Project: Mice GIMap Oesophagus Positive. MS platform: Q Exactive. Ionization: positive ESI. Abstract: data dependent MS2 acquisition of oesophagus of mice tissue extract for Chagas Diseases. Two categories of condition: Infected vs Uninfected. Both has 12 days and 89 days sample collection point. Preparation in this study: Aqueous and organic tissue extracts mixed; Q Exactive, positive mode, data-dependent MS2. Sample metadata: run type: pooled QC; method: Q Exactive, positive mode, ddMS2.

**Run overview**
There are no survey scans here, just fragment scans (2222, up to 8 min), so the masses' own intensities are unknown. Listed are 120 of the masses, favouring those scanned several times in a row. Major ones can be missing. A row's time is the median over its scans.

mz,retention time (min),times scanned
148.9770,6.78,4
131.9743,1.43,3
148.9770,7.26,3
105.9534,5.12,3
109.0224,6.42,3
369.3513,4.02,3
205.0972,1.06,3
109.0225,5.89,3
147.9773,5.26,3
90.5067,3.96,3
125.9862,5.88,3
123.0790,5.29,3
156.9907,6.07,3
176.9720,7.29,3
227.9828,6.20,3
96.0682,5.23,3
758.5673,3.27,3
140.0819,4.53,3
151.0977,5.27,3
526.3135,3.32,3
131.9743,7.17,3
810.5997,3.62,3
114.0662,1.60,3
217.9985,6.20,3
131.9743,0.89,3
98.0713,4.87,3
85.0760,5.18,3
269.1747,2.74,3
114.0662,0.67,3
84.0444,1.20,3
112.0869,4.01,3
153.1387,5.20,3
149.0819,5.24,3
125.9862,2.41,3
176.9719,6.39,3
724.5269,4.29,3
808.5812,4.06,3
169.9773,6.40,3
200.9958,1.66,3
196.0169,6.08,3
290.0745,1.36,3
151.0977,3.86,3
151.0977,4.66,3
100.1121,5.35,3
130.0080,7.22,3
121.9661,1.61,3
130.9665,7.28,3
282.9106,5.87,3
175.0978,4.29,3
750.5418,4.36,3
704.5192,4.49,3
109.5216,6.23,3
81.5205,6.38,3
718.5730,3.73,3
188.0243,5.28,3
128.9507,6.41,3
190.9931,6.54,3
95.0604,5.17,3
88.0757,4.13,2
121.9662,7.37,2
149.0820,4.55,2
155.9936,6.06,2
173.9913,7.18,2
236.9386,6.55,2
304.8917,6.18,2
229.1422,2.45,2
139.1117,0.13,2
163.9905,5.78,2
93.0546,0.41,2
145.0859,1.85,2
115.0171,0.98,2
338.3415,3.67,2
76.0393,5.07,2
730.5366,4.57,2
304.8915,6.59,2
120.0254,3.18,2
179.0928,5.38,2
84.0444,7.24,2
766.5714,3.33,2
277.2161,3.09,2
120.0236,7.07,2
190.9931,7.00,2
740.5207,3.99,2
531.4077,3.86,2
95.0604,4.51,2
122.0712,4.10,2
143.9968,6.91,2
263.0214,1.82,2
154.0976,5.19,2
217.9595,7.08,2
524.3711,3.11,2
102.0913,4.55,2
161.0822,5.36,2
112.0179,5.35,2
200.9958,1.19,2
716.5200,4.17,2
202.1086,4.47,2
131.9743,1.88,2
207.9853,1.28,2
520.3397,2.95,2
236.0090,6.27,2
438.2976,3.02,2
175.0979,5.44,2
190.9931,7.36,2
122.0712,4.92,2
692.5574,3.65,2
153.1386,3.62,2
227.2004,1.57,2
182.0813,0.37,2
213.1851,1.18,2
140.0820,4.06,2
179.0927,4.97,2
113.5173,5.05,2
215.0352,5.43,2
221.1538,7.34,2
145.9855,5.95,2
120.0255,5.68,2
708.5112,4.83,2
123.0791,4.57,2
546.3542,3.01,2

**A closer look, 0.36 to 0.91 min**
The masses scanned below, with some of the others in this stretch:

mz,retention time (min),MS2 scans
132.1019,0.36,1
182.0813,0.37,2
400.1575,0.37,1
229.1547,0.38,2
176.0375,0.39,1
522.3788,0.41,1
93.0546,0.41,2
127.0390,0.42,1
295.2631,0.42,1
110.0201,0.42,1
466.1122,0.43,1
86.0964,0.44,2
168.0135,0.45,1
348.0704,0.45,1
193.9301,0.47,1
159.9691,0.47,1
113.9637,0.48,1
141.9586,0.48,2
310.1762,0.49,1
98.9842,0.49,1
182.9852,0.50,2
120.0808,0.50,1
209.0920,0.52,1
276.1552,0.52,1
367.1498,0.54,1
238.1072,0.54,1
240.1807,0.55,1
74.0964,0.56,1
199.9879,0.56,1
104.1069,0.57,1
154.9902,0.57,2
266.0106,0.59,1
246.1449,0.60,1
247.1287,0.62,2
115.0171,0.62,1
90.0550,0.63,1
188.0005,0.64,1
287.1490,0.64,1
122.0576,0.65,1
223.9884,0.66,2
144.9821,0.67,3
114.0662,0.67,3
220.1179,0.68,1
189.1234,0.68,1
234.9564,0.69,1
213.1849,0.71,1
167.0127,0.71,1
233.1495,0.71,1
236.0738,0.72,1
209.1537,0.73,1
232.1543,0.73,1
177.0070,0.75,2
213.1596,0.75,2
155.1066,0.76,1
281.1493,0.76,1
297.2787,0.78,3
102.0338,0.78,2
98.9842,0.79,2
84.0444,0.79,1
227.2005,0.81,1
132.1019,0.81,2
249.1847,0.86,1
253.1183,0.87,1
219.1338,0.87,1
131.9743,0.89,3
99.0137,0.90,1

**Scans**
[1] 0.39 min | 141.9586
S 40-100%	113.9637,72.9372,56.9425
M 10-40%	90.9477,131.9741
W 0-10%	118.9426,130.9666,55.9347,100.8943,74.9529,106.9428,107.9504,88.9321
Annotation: Likely inorganic or metal-containing ion.

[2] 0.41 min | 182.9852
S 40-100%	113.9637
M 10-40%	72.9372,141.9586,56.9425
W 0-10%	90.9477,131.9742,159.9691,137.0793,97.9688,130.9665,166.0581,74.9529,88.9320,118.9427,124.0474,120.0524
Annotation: Likely inorganic or metal-containing ion.

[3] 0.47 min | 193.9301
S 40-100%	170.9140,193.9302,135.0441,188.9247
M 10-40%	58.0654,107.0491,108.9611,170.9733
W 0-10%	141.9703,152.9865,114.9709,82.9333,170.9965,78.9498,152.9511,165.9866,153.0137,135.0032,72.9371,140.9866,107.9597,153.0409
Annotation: No confident match or formula.

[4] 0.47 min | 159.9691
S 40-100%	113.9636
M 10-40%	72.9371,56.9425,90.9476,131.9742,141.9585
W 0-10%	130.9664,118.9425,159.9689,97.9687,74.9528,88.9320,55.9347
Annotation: Likely inorganic or metal-containing ion.

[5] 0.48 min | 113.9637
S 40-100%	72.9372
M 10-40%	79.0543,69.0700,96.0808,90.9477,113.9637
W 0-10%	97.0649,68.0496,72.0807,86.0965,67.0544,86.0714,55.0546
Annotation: Likely iron adduct ion: FeC2H4NO+.

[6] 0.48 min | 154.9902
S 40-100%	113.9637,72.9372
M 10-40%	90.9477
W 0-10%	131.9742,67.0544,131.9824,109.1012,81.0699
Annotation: Likely inorganic or metal-containing ion.

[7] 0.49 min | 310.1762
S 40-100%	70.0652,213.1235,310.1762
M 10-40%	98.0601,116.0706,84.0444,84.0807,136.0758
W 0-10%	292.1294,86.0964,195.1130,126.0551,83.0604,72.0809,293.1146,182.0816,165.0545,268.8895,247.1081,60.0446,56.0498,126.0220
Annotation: [M+H]+ of C15H23N3O4; probably Pro-Pro-Pro, O=C(O)C1CCCN1C(=O)C1CCCN1C(=O)C1CCCN1 or a near isomer. Class: Polypeptides.
Peak formulas, by exact mass: 310.1762 C15H24N3O4+ precursor | 213.1235 C10H17N2O3+ (loss of C5H7NO) | 195.1130 C10H15N2O2+ | 182.0816 C9H12NO3+ | 136.0758 C8H10NO+ | 126.0551 C6H8NO2+ | 116.0706 C5H10NO2+ | 98.0601 C5H8NO+ | 86.0964 C5H12N+ | 84.0807 C5H10N+ | 84.0444 C4H6NO+ | 83.0604 C4H7N2+ | 72.0809 C4H10N+ | 70.0652 C4H8N+

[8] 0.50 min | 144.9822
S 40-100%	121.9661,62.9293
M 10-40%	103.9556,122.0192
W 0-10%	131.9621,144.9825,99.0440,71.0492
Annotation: Likely inorganic or metal-containing ion. This scan alone may not settle the call.

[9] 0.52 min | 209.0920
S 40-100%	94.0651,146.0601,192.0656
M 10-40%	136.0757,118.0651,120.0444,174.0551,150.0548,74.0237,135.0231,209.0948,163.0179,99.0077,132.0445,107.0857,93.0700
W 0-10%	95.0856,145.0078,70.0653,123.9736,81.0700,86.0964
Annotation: Tentative: Kynurenine (C10H12N2O3, [M+H]+), Nc1ccccc1C(=O)CC(N)C(=O)O, or a close isomer. Compound class: Organic oxygen compounds / Organooxygen compounds.
Peak formulas, by exact mass: 192.0656 C10H10NO3+ (loss of NH3) | 174.0551 C10H8NO2+ (loss of H2O + NH3) | 150.0548 C8H8NO2+ (loss of C2H5NO) | 146.0601 C9H8NO+ (loss of CH5NO2) | 136.0757 C8H10NO+ (loss of C2H3NO2) | 132.0445 C8H6NO+ (loss of C2H7NO2) | 120.0444 C7H6NO+ (loss of C3H7NO2) | 118.0651 C8H8N+ (loss of C2H5NO3) | 99.0077 C4H3O3+ | 94.0651 C6H8N+ | 74.0237 C2H4NO2+

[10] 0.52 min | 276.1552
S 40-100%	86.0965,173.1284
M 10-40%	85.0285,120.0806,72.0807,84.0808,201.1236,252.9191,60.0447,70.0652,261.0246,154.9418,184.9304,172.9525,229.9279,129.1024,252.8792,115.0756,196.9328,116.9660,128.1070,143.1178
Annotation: Likely formula C11H21N3O5 ([M+H]+, ion C11H22N3O5+). Class: Carboxylic acids and derivatives.
Peak formulas, by exact mass: 201.1236 C9H17N2O3+ (loss of C2H5NO2) | 173.1284 C8H17N2O2+ | 143.1178 C7H15N2O+ | 129.1024 C6H13N2O+ | 128.1070 C7H14NO+ | 120.0806 C8H10N+ | 115.0756 C6H11O2+ | 86.0965 C5H12N+ | 85.0285 C4H5O2+ | 84.0808 C5H10N+ | 72.0807 C4H10N+ | 70.0652 C4H8N+ | 60.0447 C2H6NO+
Ranked candidates for C11H21N3O5 [M+H]+: Ser-Ile-Gly, CCC(C)C(NC(=O)C(N)CO)C(=O)NCC(=O)O (0.20) | Gly-Ser-Ile, CCC(C)C(NC(=O)C(CO)NC(=O)CN)C(=O)O (0.09) | Ser-Gly-Ile, CCC(C)C(NC(=O)CNC(=O)C(N)CO)C(=O)O (0.08) | Ser-Leu-Gly, CC(C)CC(NC(=O)C(N)CO)C(=O)NCC(=O)O (0.04) | other (0.59)

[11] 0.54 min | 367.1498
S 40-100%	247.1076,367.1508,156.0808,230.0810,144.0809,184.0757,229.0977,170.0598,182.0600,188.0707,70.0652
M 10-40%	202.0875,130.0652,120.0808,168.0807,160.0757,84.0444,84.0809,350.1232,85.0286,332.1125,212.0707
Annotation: The ion at 184.0757 would be the monomer if this is a proton-bound dimer. Precursor loses NH3 to 350.1232, H2O + NH3 to 332.1125. Formula candidates: C17H23N2O7+, score 0.92. If right, neutral C17H22N2O7, [M+H]+. Assuming C17H23N2O7+: fragment formulas: 350.1232 C17H20NO7+, 332.1125 C17H18NO6+, 247.1076 C13H15N2O3+, 230.0810 C13H12NO3+, 229.0977 C13H13N2O2+, 188.0707 C11H10NO2+, 184.0757 C12H10NO+, 182.0600 C12H8NO+, 170.0598 C11H8NO+, 168.0807 C12H10N+, 160.0757 C10H10NO+, 156.0808 C11H10N+, 144.0809 C10H10N+, 130.0652 C9H8N+, 120.0808 C8H10N+, 85.0286 C4H5O2+, 84.0809 C5H10N+, 84.0444 C4H6NO+, 70.0652 C4H8N+. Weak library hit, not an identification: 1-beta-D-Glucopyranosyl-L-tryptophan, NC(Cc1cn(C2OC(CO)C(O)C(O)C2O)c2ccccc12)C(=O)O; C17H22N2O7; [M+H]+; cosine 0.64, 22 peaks.

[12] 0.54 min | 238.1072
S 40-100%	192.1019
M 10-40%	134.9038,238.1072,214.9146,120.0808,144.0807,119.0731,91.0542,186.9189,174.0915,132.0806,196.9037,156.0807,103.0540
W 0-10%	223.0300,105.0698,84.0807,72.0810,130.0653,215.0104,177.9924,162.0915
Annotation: Likely formula C12H15NO4 ([M+H]+, ion C12H16NO4+). Class: Carboxylic acids and derivatives.
Peak formulas, by exact mass: 238.1072 C12H16NO4+ precursor | 192.1019 C11H14NO2+ (loss of CH2O2) | 174.0915 C11H12NO+ (loss of CH2O2 + H2O) | 162.0915 C10H12NO+ (loss of C2H4O3) | 156.0807 C11H10N+ | 144.0807 C10H10N+ (loss of C2H6O4) | 132.0806 C9H10N+ | 130.0653 C9H8N+ | 120.0808 C8H10N+ | 119.0731 C8H9N+• | 105.0698 C8H9+ | 103.0540 C8H7+ | 91.0542 C7H7+ | 84.0807 C5H10N+ | 72.0810 C4H10N+
Ranked candidates for C12H15NO4 [M+H]+: O=CC(CO)NC(Cc1ccccc1)C(=O)O (in silico) (0.12) | other (0.88)

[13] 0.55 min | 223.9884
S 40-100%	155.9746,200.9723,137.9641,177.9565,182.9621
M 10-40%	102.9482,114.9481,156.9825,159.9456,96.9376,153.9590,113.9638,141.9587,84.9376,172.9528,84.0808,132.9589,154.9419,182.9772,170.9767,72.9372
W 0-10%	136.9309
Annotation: Likely inorganic or metal-containing ion.

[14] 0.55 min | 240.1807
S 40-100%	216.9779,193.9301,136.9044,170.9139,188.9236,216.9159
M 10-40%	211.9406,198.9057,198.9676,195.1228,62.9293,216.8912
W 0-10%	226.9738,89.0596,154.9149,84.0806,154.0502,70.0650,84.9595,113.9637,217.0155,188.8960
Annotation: Tentative composition C10H26NO5+. This spectrum alone may not be enough to confirm it. Much of the strong signal is not assigned to this ion.

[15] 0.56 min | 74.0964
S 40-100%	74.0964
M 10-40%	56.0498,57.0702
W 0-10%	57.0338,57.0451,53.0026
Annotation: Composition C4H12N+; not identified further.

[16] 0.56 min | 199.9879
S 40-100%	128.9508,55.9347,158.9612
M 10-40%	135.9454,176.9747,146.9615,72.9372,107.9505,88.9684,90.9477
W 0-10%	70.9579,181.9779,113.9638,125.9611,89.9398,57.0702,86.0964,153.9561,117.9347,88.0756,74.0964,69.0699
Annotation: Likely inorganic or metal-containing ion.

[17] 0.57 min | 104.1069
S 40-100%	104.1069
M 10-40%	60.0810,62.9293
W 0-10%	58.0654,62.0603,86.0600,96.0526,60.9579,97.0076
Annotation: [M]+ of C5H14NO; probably Choline, C[N+](C)(C)CCO or a near isomer. Class: Organonitrogen compounds.
Peak formulas, by exact mass: 104.1069 C5H14NO+ precursor | 60.0810 C3H10N+ (loss of C2H4O) | 58.0654 C3H8N+ (loss of C2H6O)
Ranked candidates for C5H14NO [M]+: Choline, C[N+](C)(C)CCO (0.47) | other (0.53)

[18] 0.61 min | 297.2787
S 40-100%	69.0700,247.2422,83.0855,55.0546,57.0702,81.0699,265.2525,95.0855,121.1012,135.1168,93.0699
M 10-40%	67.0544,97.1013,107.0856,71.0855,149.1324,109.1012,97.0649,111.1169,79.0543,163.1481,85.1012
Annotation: Level 4: C19H36O2 | [M+H]+.
Peak formulas, by exact mass: 265.2525 C18H33O+ (loss of CH4O) | 247.2422 C18H31+ | 163.1481 C12H19+ | 149.1324 C11H17+ | 135.1168 C10H15+ | 121.1012 C9H13+ | 111.1169 C8H15+ | 109.1012 C8H13+ | 107.0856 C8H11+ | 97.1013 C7H13+ | 97.0649 C6H9O+ | 95.0855 C7H11+ | 93.0699 C7H9+ | 85.1012 C6H13+ | 83.0855 C6H11+ | 81.0699 C6H9+ | 79.0543 C6H7+ | 71.0855 C5H11+ | 69.0700 C5H9+ | 67.0544 C5H7+ | 57.0702 C4H9+ | 55.0546 C4H7+

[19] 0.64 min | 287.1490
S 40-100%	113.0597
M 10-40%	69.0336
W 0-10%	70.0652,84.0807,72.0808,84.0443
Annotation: Likely formula C14H22O6 ([M+H]+, ion C14H23O6+). Class: Carboxylic acids and derivatives.
Peak formulas, by exact mass: 113.0597 C6H9O2+ | 69.0336 C4H5O+
Ranked candidates for C14H22O6 [M+H]+: C=C(C)C(=O)OCCOCCOCCOC(=O)C(=C)C (0.57) | other (0.43)

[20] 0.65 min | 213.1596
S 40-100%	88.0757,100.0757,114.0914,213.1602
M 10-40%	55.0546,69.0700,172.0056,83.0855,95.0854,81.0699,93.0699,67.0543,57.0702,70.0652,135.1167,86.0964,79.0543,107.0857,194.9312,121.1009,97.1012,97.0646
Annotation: Tentative composition C11H21N2O2+. This scan alone may not settle the call.
Peak formulas, by exact mass: 213.1602 C11H21N2O2+ precursor | 135.1167 C10H15+ (loss of CH6N2O2) | 121.1009 C9H13+ (loss of C2H8N2O2) | 114.0914 C6H12NO+ (loss of C5H9NO) | 107.0857 C8H11+ | 100.0757 C5H10NO+ | 97.1012 C7H13+ | 97.0646 C6H9O+ | 95.0854 C7H11+ | 93.0699 C7H9+ | 88.0757 C4H10NO+ | 86.0964 C5H12N+ | 83.0855 C6H11+ | 81.0699 C6H9+ | 79.0543 C6H7+ | 70.0652 C4H8N+ | 69.0700 C5H9+ | 67.0543 C5H7+ | 57.0702 C4H9+ | 55.0546 C4H7+

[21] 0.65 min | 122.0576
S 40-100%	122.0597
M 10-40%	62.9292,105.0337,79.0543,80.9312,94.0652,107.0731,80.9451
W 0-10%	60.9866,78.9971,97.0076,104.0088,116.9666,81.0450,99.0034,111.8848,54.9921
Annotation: By mass alone: 81.0450 C4H5N2+.

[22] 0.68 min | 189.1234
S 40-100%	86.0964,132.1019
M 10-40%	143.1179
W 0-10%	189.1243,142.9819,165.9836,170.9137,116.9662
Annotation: Likely formula C8H16N2O3 ([M+H]+, ion C8H17N2O3+). Class: Carboxylic acids and derivatives.
Peak formulas, by exact mass: 189.1243 C8H17N2O3+ precursor | 143.1179 C7H15N2O+ (loss of CH2O2) | 132.1019 C6H14NO2+ (loss of C2H3NO) | 86.0964 C5H12N+
Ranked candidates for C8H16N2O3 [M+H]+: Gly-Ile, CCC(C)C(NC(=O)CN)C(=O)O (0.15) | Gly-Leu, CC(C)CC(NC(=O)CN)C(=O)O (0.12) | other (0.73)

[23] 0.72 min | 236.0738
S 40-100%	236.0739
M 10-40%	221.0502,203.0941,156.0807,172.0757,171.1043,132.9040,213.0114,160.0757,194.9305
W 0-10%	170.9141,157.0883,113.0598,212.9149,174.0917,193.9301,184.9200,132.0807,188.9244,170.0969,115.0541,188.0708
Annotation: Likely formula C12H13NO2S ([M+H]+, ion C12H14NO2S+).
Peak formulas, by exact mass: 236.0739 C12H14NO2S+ precursor | 221.0502 C11H11NO2S+• | 203.0941 C12H13NO2+• | 188.0708 C11H10NO2+ (loss of CH4S) | 174.0917 C11H12NO+ (loss of CH2OS) | 172.0757 C11H10NO+ (loss of CH4OS) | 171.1043 C12H13N+• | 170.0969 C12H12N+ (loss of H2O2S) | 160.0757 C10H10NO+ (loss of C2H4OS) | 157.0883 C11H11N+• | 156.0807 C11H10N+ (loss of CH4O2S) | 132.0807 C9H10N+ | 115.0541 C9H7+ | 113.0598 C6H9O2+

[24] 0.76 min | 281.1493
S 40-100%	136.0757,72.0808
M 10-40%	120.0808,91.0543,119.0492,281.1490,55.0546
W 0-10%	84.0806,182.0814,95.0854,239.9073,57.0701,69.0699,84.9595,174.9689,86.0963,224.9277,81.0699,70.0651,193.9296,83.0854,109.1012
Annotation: [M+H]+ of C14H20N2O4; probably Val-Tyr, CC(C)C(N)C(=O)NC(Cc1ccc(O)cc1)C(=O)O or a near isomer. Class: Carboxylic acids and derivatives.
Peak formulas, by exact mass: 281.1490 C14H21N2O4+ precursor | 182.0814 C9H12NO3+ (loss of C5H9NO) | 136.0757 C8H10NO+ | 120.0808 C8H10N+ | 119.0492 C8H7O+ | 109.1012 C8H13+ | 95.0854 C7H11+ | 91.0543 C7H7+ | 86.0963 C5H12N+ | 84.0806 C5H10N+ | 83.0854 C6H11+ | 81.0699 C6H9+ | 72.0808 C4H10N+ | 70.0651 C4H8N+ | 69.0699 C5H9+ | 57.0701 C4H9+ | 55.0546 C4H7+
Ranked candidates for C14H20N2O4 [M+H]+: Val-Tyr, CC(C)C(N)C(=O)NC(Cc1ccc(O)cc1)C(=O)O (0.22) | CCCC(N)C(=O)NC(Cc1ccc(O)cc1)C(=O)O (0.05) | other (0.73)

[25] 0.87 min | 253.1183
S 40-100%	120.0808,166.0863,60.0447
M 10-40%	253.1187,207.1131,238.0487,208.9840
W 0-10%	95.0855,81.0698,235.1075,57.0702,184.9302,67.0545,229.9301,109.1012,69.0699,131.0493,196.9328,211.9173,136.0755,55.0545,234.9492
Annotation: Formula C12H16N2O4, ion [M+H]+. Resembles Ser-phe (NC(CO)C(=O)NC(Cc1ccccc1)C(=O)O) but not peak for peak; possibly an isomer. Class: Organic acids and derivatives > Carboxylic acids and derivatives.
Peak formulas, by exact mass: 253.1187 C12H17N2O4+ precursor | 235.1075 C12H15N2O3+ (loss of H2O) | 207.1131 C11H15N2O2+ (loss of CH2O2) | 166.0863 C9H12NO2+ (loss of C3H5NO2) | 136.0755 C8H10NO+ | 131.0493 C9H7O+ | 120.0808 C8H10N+ | 95.0855 C7H11+ | 81.0698 C6H9+ | 69.0699 C5H9+ | 60.0447 C2H6NO+ | 57.0702 C4H9+

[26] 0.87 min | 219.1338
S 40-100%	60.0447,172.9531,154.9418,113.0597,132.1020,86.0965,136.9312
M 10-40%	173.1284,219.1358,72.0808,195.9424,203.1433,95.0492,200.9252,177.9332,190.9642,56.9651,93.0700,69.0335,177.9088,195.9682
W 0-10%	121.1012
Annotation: Likely formula C9H18N2O4 ([M+H]+, ion C9H19N2O4+). Class: Carboxylic acids and derivatives.
Peak formulas, by exact mass: 219.1358 C9H19N2O4+ precursor | 173.1284 C8H17N2O2+ (loss of CH2O2) | 132.1020 C6H14NO2+ (loss of C3H5NO2) | 113.0597 C6H9O2+ | 95.0492 C6H7O+ | 93.0700 C7H9+ | 86.0965 C5H12N+ | 72.0808 C4H10N+ | 69.0335 C4H5O+ | 60.0447 C2H6NO+

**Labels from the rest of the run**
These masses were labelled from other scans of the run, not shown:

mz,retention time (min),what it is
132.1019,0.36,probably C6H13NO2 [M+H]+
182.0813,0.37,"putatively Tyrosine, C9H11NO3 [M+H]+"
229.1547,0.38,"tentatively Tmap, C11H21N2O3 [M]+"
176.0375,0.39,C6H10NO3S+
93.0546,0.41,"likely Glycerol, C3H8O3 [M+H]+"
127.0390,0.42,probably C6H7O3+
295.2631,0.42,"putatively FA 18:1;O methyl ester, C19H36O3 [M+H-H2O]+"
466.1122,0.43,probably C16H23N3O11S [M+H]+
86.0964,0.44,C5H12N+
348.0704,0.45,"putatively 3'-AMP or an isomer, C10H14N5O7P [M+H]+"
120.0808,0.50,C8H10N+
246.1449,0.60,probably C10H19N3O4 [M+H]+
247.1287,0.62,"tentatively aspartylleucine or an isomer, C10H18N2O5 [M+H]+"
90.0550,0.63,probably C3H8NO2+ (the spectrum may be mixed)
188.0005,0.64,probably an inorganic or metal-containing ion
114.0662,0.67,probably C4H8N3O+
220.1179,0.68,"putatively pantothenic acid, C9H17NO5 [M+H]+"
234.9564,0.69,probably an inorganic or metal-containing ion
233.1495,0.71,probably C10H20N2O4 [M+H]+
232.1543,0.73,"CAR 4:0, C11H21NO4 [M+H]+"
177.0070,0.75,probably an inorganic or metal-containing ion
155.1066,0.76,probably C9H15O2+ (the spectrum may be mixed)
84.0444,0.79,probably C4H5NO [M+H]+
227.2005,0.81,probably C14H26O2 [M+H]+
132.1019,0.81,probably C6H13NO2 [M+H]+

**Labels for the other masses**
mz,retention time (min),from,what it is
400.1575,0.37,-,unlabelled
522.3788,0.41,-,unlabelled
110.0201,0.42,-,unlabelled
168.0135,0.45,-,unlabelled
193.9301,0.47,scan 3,unlabelled
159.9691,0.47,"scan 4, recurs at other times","probably an inorganic or metal-containing ion (perhaps background, or a peak's tail)"
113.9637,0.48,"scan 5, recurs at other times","probably an iron adduct ion (perhaps background, or a peak's tail)"
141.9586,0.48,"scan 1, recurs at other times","probably an inorganic or metal-containing ion (perhaps background, or a peak's tail)"
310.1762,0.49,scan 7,"likely Pro-Pro-Pro or an isomer, C15H23N3O4 [M+H]+"
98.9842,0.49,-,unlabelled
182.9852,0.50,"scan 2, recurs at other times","probably an inorganic or metal-containing ion (perhaps background, or a peak's tail)"
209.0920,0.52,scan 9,"tentatively Kynurenine or an isomer, C10H12N2O3 [M+H]+"
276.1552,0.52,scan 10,probably C11H21N3O5 [M+H]+
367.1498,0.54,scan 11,unlabelled
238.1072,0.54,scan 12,probably C12H15NO4 [M+H]+
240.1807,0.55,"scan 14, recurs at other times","tentatively C10H26NO5+ (the spectrum may be mixed) (perhaps background, or a peak's tail)"
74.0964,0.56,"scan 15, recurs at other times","probably C4H12N+ (perhaps background, or a peak's tail)"
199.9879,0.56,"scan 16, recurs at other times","probably an inorganic or metal-containing ion (perhaps background, or a peak's tail)"
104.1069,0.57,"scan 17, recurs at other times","likely Choline or an isomer, C5H14NO [M]+ (perhaps background, or a peak's tail)"
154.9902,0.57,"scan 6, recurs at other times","probably an inorganic or metal-containing ion (perhaps background, or a peak's tail)"
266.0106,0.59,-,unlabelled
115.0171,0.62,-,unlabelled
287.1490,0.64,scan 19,probably C14H22O6 [M+H]+
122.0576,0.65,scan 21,unlabelled
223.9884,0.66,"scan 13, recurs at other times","probably an inorganic or metal-containing ion (perhaps background, or a peak's tail)"
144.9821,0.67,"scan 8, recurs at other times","probably an inorganic or metal-containing ion (perhaps background, or a peak's tail)"
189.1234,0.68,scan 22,probably C8H16N2O3 [M+H]+
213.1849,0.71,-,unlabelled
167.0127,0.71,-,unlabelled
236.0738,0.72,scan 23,probably C12H13NO2S [M+H]+
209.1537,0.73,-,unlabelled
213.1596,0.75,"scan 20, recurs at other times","tentatively C11H21N2O2+ (perhaps background, or a peak's tail)"
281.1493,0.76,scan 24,"likely Val-Tyr or an isomer, C14H20N2O4 [M+H]+"
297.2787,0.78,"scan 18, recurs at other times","probably C19H36O2 [M+H]+ (perhaps background, or a peak's tail)"
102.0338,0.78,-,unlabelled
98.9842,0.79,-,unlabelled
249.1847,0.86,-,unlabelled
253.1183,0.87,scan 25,"tentatively Ser-phe or an isomer, C12H16N2O4 [M+H]+"
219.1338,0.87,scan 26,probably C9H18N2O4 [M+H]+
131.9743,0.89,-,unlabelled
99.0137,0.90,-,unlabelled